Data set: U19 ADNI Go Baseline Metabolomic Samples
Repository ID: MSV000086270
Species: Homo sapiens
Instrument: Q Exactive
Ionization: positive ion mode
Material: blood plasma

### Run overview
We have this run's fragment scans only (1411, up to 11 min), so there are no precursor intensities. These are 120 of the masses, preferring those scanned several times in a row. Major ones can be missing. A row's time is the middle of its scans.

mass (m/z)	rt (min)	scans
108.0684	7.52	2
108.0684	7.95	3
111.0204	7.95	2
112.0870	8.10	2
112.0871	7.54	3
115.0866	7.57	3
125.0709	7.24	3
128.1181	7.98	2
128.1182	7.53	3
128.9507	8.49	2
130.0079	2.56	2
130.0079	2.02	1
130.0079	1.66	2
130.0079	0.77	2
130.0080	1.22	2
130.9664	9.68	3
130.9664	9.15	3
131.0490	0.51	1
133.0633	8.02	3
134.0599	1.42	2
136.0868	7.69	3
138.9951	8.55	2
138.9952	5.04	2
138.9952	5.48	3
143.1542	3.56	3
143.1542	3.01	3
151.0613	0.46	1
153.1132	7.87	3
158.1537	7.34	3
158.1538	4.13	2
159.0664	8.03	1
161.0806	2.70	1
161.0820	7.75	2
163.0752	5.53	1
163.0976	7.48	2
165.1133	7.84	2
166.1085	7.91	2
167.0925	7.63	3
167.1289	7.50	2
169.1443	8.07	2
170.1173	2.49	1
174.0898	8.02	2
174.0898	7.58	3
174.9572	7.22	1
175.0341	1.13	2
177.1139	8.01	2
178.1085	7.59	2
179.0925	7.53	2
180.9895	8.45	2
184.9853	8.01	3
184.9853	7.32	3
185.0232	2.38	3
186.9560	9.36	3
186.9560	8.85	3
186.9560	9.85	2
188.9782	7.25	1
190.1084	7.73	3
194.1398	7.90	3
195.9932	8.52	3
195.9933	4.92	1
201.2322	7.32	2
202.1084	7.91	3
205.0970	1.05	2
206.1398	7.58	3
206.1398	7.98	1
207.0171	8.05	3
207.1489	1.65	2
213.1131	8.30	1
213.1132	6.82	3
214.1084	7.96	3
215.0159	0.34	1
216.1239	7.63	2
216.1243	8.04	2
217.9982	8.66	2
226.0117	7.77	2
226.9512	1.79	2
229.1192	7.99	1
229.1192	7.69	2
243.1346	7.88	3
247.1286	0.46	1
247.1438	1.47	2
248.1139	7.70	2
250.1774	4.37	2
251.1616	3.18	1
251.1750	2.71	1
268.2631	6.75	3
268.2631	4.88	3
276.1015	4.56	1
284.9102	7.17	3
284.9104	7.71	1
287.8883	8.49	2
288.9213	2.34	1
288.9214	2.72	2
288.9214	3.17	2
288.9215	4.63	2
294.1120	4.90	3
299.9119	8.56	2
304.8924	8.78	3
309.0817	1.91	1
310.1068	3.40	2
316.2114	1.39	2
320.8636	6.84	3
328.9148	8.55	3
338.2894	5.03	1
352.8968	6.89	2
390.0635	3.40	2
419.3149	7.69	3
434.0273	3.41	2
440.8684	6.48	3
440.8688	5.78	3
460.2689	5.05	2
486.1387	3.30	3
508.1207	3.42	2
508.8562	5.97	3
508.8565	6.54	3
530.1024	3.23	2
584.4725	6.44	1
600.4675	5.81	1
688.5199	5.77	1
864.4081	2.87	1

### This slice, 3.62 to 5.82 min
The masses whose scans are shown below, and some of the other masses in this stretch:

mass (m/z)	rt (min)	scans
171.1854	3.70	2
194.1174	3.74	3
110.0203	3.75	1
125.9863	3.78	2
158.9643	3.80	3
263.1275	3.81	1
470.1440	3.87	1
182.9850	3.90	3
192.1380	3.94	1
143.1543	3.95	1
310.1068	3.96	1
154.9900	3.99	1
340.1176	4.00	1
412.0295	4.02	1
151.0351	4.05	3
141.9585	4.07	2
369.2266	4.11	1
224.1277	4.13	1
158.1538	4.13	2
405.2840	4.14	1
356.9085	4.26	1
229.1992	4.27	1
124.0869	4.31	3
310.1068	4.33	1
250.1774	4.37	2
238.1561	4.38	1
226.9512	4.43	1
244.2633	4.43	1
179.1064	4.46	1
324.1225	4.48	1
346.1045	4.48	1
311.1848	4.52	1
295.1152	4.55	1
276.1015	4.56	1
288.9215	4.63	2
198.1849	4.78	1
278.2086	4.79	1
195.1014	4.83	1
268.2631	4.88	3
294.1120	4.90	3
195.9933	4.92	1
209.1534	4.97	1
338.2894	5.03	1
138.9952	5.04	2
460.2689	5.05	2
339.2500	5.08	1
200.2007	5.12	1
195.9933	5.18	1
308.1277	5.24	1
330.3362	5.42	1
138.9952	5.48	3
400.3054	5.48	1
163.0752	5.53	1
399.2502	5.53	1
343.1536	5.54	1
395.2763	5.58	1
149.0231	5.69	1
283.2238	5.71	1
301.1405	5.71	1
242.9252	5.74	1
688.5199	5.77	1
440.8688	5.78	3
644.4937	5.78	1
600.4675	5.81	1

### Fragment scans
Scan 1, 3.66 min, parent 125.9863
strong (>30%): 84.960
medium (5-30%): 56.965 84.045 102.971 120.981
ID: Probably not a sample metabolite as such: calcium adduct ion, CaC3H4NO2+. Confidence 0.65.

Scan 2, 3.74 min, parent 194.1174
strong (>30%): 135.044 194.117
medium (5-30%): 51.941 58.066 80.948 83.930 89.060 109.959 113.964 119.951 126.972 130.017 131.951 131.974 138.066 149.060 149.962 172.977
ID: Ion formula C11H16NO2+; adduct and structure open. A better scan would help confirm this.

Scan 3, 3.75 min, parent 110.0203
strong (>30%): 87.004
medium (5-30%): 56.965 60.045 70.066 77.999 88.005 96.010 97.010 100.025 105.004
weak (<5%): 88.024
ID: Reads as inorganic or metal-containing ion. Confidence 0.91.

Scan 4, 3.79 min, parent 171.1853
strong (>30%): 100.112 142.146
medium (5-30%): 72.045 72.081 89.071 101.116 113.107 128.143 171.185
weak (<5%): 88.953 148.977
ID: Likely formula C10H22N2 ([M+H]+, ion C10H23N2+). Confidence 0.89.
Fragment ions:
- 171.185: C10H23N2+ precursor
- 128.143: C8H18N+ (C2H5N lost)
- 113.107: C6H13N2+ (C4H10 lost)
- 100.112: C6H14N+ (C4H9N lost)
- 72.081: C4H10N+ (C6H13N lost)
Candidates for C10H22N2 [M+H]+, with the chance of each:
- N,N,N',N'-tetraethylethene-1,2-diamine, CCN(C=CN(CC)CC)CC (0.17)
- other (0.83)

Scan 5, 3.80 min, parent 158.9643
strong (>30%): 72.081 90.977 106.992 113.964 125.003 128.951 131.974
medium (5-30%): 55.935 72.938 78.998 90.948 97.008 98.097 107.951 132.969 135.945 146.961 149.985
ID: Reads as salt cluster ion. A better scan would help confirm this. Confidence 0.78.

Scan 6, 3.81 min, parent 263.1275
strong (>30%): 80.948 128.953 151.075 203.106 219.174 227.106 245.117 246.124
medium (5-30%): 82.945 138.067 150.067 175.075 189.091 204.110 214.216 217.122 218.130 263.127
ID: Ion formula C15H19O4+; adduct and structure open. Confidence 1.00.
Fragment ions:
- 263.127: C15H19O4+ precursor
- 245.117: C15H17O3+ (H2O lost)
- 227.106: C15H15O2+ (2 H2O lost)
- 218.130: C14H18O2+•
- 217.122: C14H17O2+ (CH2O2 lost)
- 203.106: C13H15O2+ (C2H4O2 lost)
- 189.091: C12H13O2+ (C3H6O2 lost)
- 175.075: C11H11O2+ (C4H8O2 lost)
- 151.075: C9H11O2+ (C6H8O2 lost)
- 150.067: C9H10O2+•
- 138.067: C8H10O2+•

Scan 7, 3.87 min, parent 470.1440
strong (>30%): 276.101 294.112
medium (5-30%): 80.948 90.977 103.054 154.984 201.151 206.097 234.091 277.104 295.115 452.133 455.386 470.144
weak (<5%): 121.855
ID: Tentatively O=C(CCc1nc(-c2ccccc2)c(-c2ccccc2)o1)OC1OC(C(=O)O)C(O)C(O)C1O or a related isomer (C24H23NO9, [M+H]+). Confidence 0.60.
Fragment ions:
- 470.144: C24H24NO9+ precursor
- 452.133: C24H22NO8+ (H2O lost)
- 294.112: C18H16NO3+ (C6H8O6 lost)
- 276.101: C18H14NO2+ (C6H10O7 lost)
- 234.091: C16H12NO+
- 206.097: C15H12N+
- 103.054: C8H7+

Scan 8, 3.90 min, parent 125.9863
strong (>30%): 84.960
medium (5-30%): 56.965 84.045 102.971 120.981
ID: Probably not a sample metabolite as such: calcium adduct ion, CaC3H4NO2+. Confidence 0.65.

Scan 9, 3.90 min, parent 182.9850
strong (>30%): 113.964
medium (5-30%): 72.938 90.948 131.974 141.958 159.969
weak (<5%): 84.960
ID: Reads as inorganic or metal-containing ion. Confidence 0.80.

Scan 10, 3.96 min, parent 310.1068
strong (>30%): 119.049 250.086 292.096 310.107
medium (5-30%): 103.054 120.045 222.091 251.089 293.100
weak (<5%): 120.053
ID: Tentatively O=C(O)CCc1nc(-c2ccc(O)cc2)c(-c2ccccc2)o1 or a related isomer (C18H15NO4, [M+H]+). Confidence 0.52. Likely class: Azoles.
Fragment ions:
- 310.107: C18H16NO4+ precursor
- 292.096: C18H14NO3+ (H2O lost)
- 250.086: C16H12NO2+ (C2H4O2 lost)
- 222.091: C15H12NO+ (C3H4O3 lost)
- 120.045: C7H6NO+ (C11H10O3 lost)
- 119.049: C8H7O+ (C10H9NO3 lost)
- 103.054: C8H7+
Candidates for C18H15NO4 [M+H]+, with the chance of each:
- O=C(O)CCc1nc(-c2ccc(O)cc2)c(-c2ccccc2)o1 (0.33)
- O=C(O)CCc1nc(-c2ccccc2)c(-c2ccc(O)cc2)o1 (0.11)
- other (0.56)

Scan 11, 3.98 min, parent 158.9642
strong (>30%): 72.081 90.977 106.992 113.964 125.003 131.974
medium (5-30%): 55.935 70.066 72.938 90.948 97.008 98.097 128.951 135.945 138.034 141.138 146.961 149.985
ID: Reads as salt cluster ion. A better scan would help confirm this. Confidence 0.78.

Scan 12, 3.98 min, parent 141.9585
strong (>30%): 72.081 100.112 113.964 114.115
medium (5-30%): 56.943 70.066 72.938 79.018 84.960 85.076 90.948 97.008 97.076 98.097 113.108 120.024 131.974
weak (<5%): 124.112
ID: Probably not a sample metabolite as such: iron adduct ion, FeC3H4NO2+. A better scan would help confirm this. Confidence 0.95.

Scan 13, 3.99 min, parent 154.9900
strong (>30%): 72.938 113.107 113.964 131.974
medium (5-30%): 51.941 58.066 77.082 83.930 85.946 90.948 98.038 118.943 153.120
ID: Reads as inorganic or metal-containing ion. Confidence 0.80.

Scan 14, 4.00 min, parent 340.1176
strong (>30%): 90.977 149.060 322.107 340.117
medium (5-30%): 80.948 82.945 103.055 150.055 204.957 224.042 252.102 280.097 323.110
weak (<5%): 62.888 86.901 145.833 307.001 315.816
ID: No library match. No formula scored well. Mass differences fit H2O to 322.107, C2H4O2 to 280.097. Fragments with one fitting formula: 103.055 C8H7+.

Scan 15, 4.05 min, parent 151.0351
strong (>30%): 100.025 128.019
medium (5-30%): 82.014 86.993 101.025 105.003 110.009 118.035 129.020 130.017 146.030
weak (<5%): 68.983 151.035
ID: Probably not a sample metabolite as such: magnesium adduct ion, MgC5H7N2O2+. Confidence 0.79.

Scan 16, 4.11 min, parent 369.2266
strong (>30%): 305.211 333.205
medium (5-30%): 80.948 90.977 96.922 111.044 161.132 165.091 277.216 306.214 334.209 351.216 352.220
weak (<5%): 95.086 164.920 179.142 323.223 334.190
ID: Likely formula C20H32O6 ([M+H]+, ion C20H33O6+). Confidence 0.78.
Fragment ions:
- 351.216: C20H31O5+ (H2O lost)
- 333.205: C20H29O4+ (2 H2O lost)
- 323.223: C19H31O4+ (CH2O2 lost)
- 305.211: C19H29O3+ (CH2O2 + H2O lost)
- 277.216: C18H29O2+ (C2H4O4 lost)
- 179.142: C12H19O+ (C8H14O5 lost)
- 165.091: C10H13O2+
- 161.132: C12H17+
- 111.044: C6H7O2+
- 95.086: C7H11+

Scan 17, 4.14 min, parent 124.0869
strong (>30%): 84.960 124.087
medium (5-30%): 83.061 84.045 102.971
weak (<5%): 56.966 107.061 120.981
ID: Tentative composition C6H10N3+. This spectrum alone may not be enough to confirm it.

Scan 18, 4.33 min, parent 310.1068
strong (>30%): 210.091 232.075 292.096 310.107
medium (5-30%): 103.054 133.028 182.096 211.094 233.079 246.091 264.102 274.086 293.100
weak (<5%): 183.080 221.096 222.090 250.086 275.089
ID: Likely formula C18H15NO4 ([M+H]+, ion C18H16NO4+). Confidence 0.92.
Fragment ions:
- 310.107: C18H16NO4+ precursor
- 292.096: C18H14NO3+ (H2O lost)
- 274.086: C18H12NO2+ (2 H2O lost)
- 264.102: C17H14NO2+ (CH2O2 lost)
- 250.086: C16H12NO2+ (C2H4O2 lost)
- 246.091: C17H12NO+ (CH2O2 + H2O lost)
- 232.075: C16H10NO+ (C2H6O3 lost)
- 222.090: C15H12NO+ (C3H4O3 lost)
- 221.096: C16H13O+ (C2H3NO3 lost)
- 210.091: C14H12NO+ (C4H4O3 lost)
- 183.080: C13H11O+ (C5H5NO3 lost)
- 182.096: C13H12N+ (C5H4O4 lost)
- 133.028: C8H5O2+ (C10H11NO2 lost)
- 103.054: C8H7+

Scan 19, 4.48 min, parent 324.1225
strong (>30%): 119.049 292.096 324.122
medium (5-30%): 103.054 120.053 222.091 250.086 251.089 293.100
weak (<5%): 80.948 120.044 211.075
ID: Ion formula C19H18NO4+; adduct and structure open. Confidence 0.99. Likely class: Azoles.
Fragment ions:
- 324.122: C19H18NO4+ precursor
- 292.096: C18H14NO3+ (CH4O lost)
- 250.086: C16H12NO2+ (C3H6O2 lost)
- 222.091: C15H12NO+ (C4H6O3 lost)
- 211.075: C14H11O2+ (C5H7NO2 lost)
- 120.044: C7H6NO+
- 119.049: C8H7O+
- 103.054: C8H7+

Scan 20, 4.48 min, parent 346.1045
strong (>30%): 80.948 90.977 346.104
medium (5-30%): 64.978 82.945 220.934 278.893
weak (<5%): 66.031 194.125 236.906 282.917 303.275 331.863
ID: Ion formula C19H17NNaO4+; adduct and structure open. This ion alone may not settle the call. Much of the strong signal is not assigned to this ion.

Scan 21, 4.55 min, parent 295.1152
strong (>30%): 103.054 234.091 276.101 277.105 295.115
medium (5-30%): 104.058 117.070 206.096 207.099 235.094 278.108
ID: [M+H]+ of C18H15NO3, probably oxaprozin, O=C(O)CCc1nc(-c2ccccc2)c(-c2ccccc2)o1. Confidence 0.86. Likely class: Azoles. What was isolated is the M+1 isotope of that ion.

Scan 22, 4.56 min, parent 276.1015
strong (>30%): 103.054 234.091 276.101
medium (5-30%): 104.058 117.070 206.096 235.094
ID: [M+H-H2O]+ of C18H15NO3: oxaprozin, O=C(O)CCc1nc(-c2ccccc2)c(-c2ccccc2)o1. Confidence 0.90.
Fragment ions:
- 276.101: C18H14NO2+ precursor
- 234.091: C16H12NO+ (C2H2O lost)
- 206.096: C15H12N+ (C3H2O2 lost)
- 117.070: C9H9+ (C9H5NO2 lost)
- 103.054: C8H7+ (C10H7NO2 lost)
Candidates for C18H15NO3 [M+H-H2O]+, with the chance of each:
- oxaprozin, O=C(O)CCc1nc(-c2ccccc2)c(-c2ccccc2)o1 (0.90)
- other (0.10)

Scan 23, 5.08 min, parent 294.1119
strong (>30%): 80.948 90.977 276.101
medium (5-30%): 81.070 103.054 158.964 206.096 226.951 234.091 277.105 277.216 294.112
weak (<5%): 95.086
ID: Ion formula C18H16NO3+; adduct and structure open. Much of the strong signal is not assigned to this ion.

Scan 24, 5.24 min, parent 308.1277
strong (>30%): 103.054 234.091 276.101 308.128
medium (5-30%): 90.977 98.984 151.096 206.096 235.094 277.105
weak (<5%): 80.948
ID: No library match. Candidate ion formulas, none certain: C19H18NO3+, score 0.85. If right, neutral C19H17NO3, [M+H]+. Assuming C19H18NO3+: assigned ions: 276.101 C18H14NO2+, 234.091 C16H12NO+, 206.096 C15H12N+, 103.054 C8H7+. Mass differences fit CH4O to 276.101.

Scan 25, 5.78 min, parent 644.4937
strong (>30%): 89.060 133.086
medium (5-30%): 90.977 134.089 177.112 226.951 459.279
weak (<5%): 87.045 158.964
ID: Likely formula C32H66O11 ([M+NH4]+, ion C32H70NO11+). Confidence 0.88. Likely class: Organooxygen compounds.
Fragment ions:
- 459.279: C20H43O11+ (C12H27N lost)
- 177.112: C8H17O4+
- 133.086: C6H13O3+
- 89.060: C4H9O2+
- 87.045: C4H7O2+
Candidates for C32H66O11 [M+NH4]+, with the chance of each:
- CCCCCCCCCCCCOCCOCCOCCOCCOCCOCCOCCOCCOCCOCCO (0.37)
- CC(C)CC(C)CC(CC(C)C)OCCOCCOCCOCCOCCOCCOCCOCCOCCOCCO (0.06)
- CCCCCCCCCCC(C)OCCOCCOCCOCCOCCOCCOCCOCCOCCOCCO (in silico) (0.04)
- other (0.53)

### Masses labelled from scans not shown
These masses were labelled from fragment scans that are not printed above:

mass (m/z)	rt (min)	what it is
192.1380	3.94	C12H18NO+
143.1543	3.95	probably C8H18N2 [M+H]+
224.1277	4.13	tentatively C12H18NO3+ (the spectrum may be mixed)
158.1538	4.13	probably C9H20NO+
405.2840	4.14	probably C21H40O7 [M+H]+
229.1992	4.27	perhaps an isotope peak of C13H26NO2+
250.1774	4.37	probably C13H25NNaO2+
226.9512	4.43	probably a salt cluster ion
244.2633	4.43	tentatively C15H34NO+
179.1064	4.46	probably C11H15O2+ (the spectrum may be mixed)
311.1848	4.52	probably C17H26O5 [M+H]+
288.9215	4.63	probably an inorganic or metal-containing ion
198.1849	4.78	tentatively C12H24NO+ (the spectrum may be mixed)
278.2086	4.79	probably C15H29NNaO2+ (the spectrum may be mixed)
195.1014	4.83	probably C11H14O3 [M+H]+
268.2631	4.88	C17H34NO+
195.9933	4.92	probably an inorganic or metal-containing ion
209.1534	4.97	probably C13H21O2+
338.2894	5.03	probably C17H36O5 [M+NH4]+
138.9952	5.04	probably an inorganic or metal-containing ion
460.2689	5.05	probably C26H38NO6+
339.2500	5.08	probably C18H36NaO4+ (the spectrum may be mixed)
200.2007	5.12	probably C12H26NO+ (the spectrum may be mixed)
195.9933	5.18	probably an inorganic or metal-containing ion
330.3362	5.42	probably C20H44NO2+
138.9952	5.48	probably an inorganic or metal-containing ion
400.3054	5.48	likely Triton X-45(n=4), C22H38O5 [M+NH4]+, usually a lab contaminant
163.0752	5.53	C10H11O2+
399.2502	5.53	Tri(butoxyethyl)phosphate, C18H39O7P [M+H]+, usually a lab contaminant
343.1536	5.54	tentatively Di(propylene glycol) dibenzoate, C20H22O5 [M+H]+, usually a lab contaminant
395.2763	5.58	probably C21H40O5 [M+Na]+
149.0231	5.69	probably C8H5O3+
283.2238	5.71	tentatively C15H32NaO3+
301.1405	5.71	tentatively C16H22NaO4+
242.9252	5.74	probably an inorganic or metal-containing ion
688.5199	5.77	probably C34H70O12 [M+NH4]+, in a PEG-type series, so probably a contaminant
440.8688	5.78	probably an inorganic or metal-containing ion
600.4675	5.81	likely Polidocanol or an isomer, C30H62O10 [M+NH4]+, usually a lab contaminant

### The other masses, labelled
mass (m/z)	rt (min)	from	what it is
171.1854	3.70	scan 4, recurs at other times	probably C10H22N2 [M+H]+ (perhaps background, or a peak's tail)
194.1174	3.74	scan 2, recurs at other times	probably C11H16NO2+ (perhaps background, or a peak's tail)
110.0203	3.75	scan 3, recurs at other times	probably an inorganic or metal-containing ion (perhaps background, or a peak's tail)
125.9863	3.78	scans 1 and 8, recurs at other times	probably a calcium adduct ion (perhaps background, or a peak's tail)
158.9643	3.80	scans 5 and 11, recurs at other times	probably a salt cluster ion (perhaps background, or a peak's tail)
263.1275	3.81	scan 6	C15H19O4+
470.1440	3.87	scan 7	tentatively O=C(CCc1nc(-c2ccccc2)c(-c2ccccc2)o1)OC1OC(C(=O)O)C(O)C(O)C1O or an isomer, C24H23NO9 [M+H]+
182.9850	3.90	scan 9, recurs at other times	probably an inorganic or metal-containing ion (perhaps background, or a peak's tail)
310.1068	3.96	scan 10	tentatively O=C(O)CCc1nc(-c2ccc(O)cc2)c(-c2ccccc2)o1 or an isomer, C18H15NO4 [M+H]+
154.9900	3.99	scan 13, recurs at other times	probably an inorganic or metal-containing ion (perhaps background, or a peak's tail)
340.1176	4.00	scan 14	unlabelled
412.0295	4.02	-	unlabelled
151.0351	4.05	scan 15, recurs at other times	probably a magnesium adduct ion (perhaps background, or a peak's tail)
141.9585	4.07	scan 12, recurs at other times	probably an iron adduct ion (perhaps background, or a peak's tail)
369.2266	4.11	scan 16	probably C20H32O6 [M+H]+
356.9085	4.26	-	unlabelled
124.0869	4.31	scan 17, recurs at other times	tentatively C6H10N3+ (perhaps background, or a peak's tail)
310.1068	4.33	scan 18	probably C18H15NO4 [M+H]+
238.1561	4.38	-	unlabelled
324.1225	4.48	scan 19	C19H18NO4+
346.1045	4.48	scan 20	probably C19H17NNaO4+ (the spectrum may be mixed)
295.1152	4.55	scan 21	perhaps an isotope peak of C18H16NO3+
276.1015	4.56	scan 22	oxaprozin, C18H15NO3 [M+H-H2O]+
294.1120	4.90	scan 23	probably C18H16NO3+ (the spectrum may be mixed)
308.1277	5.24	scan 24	unlabelled
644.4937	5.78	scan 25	probably C32H66O11 [M+NH4]+, in a PEG-type series, so probably a contaminant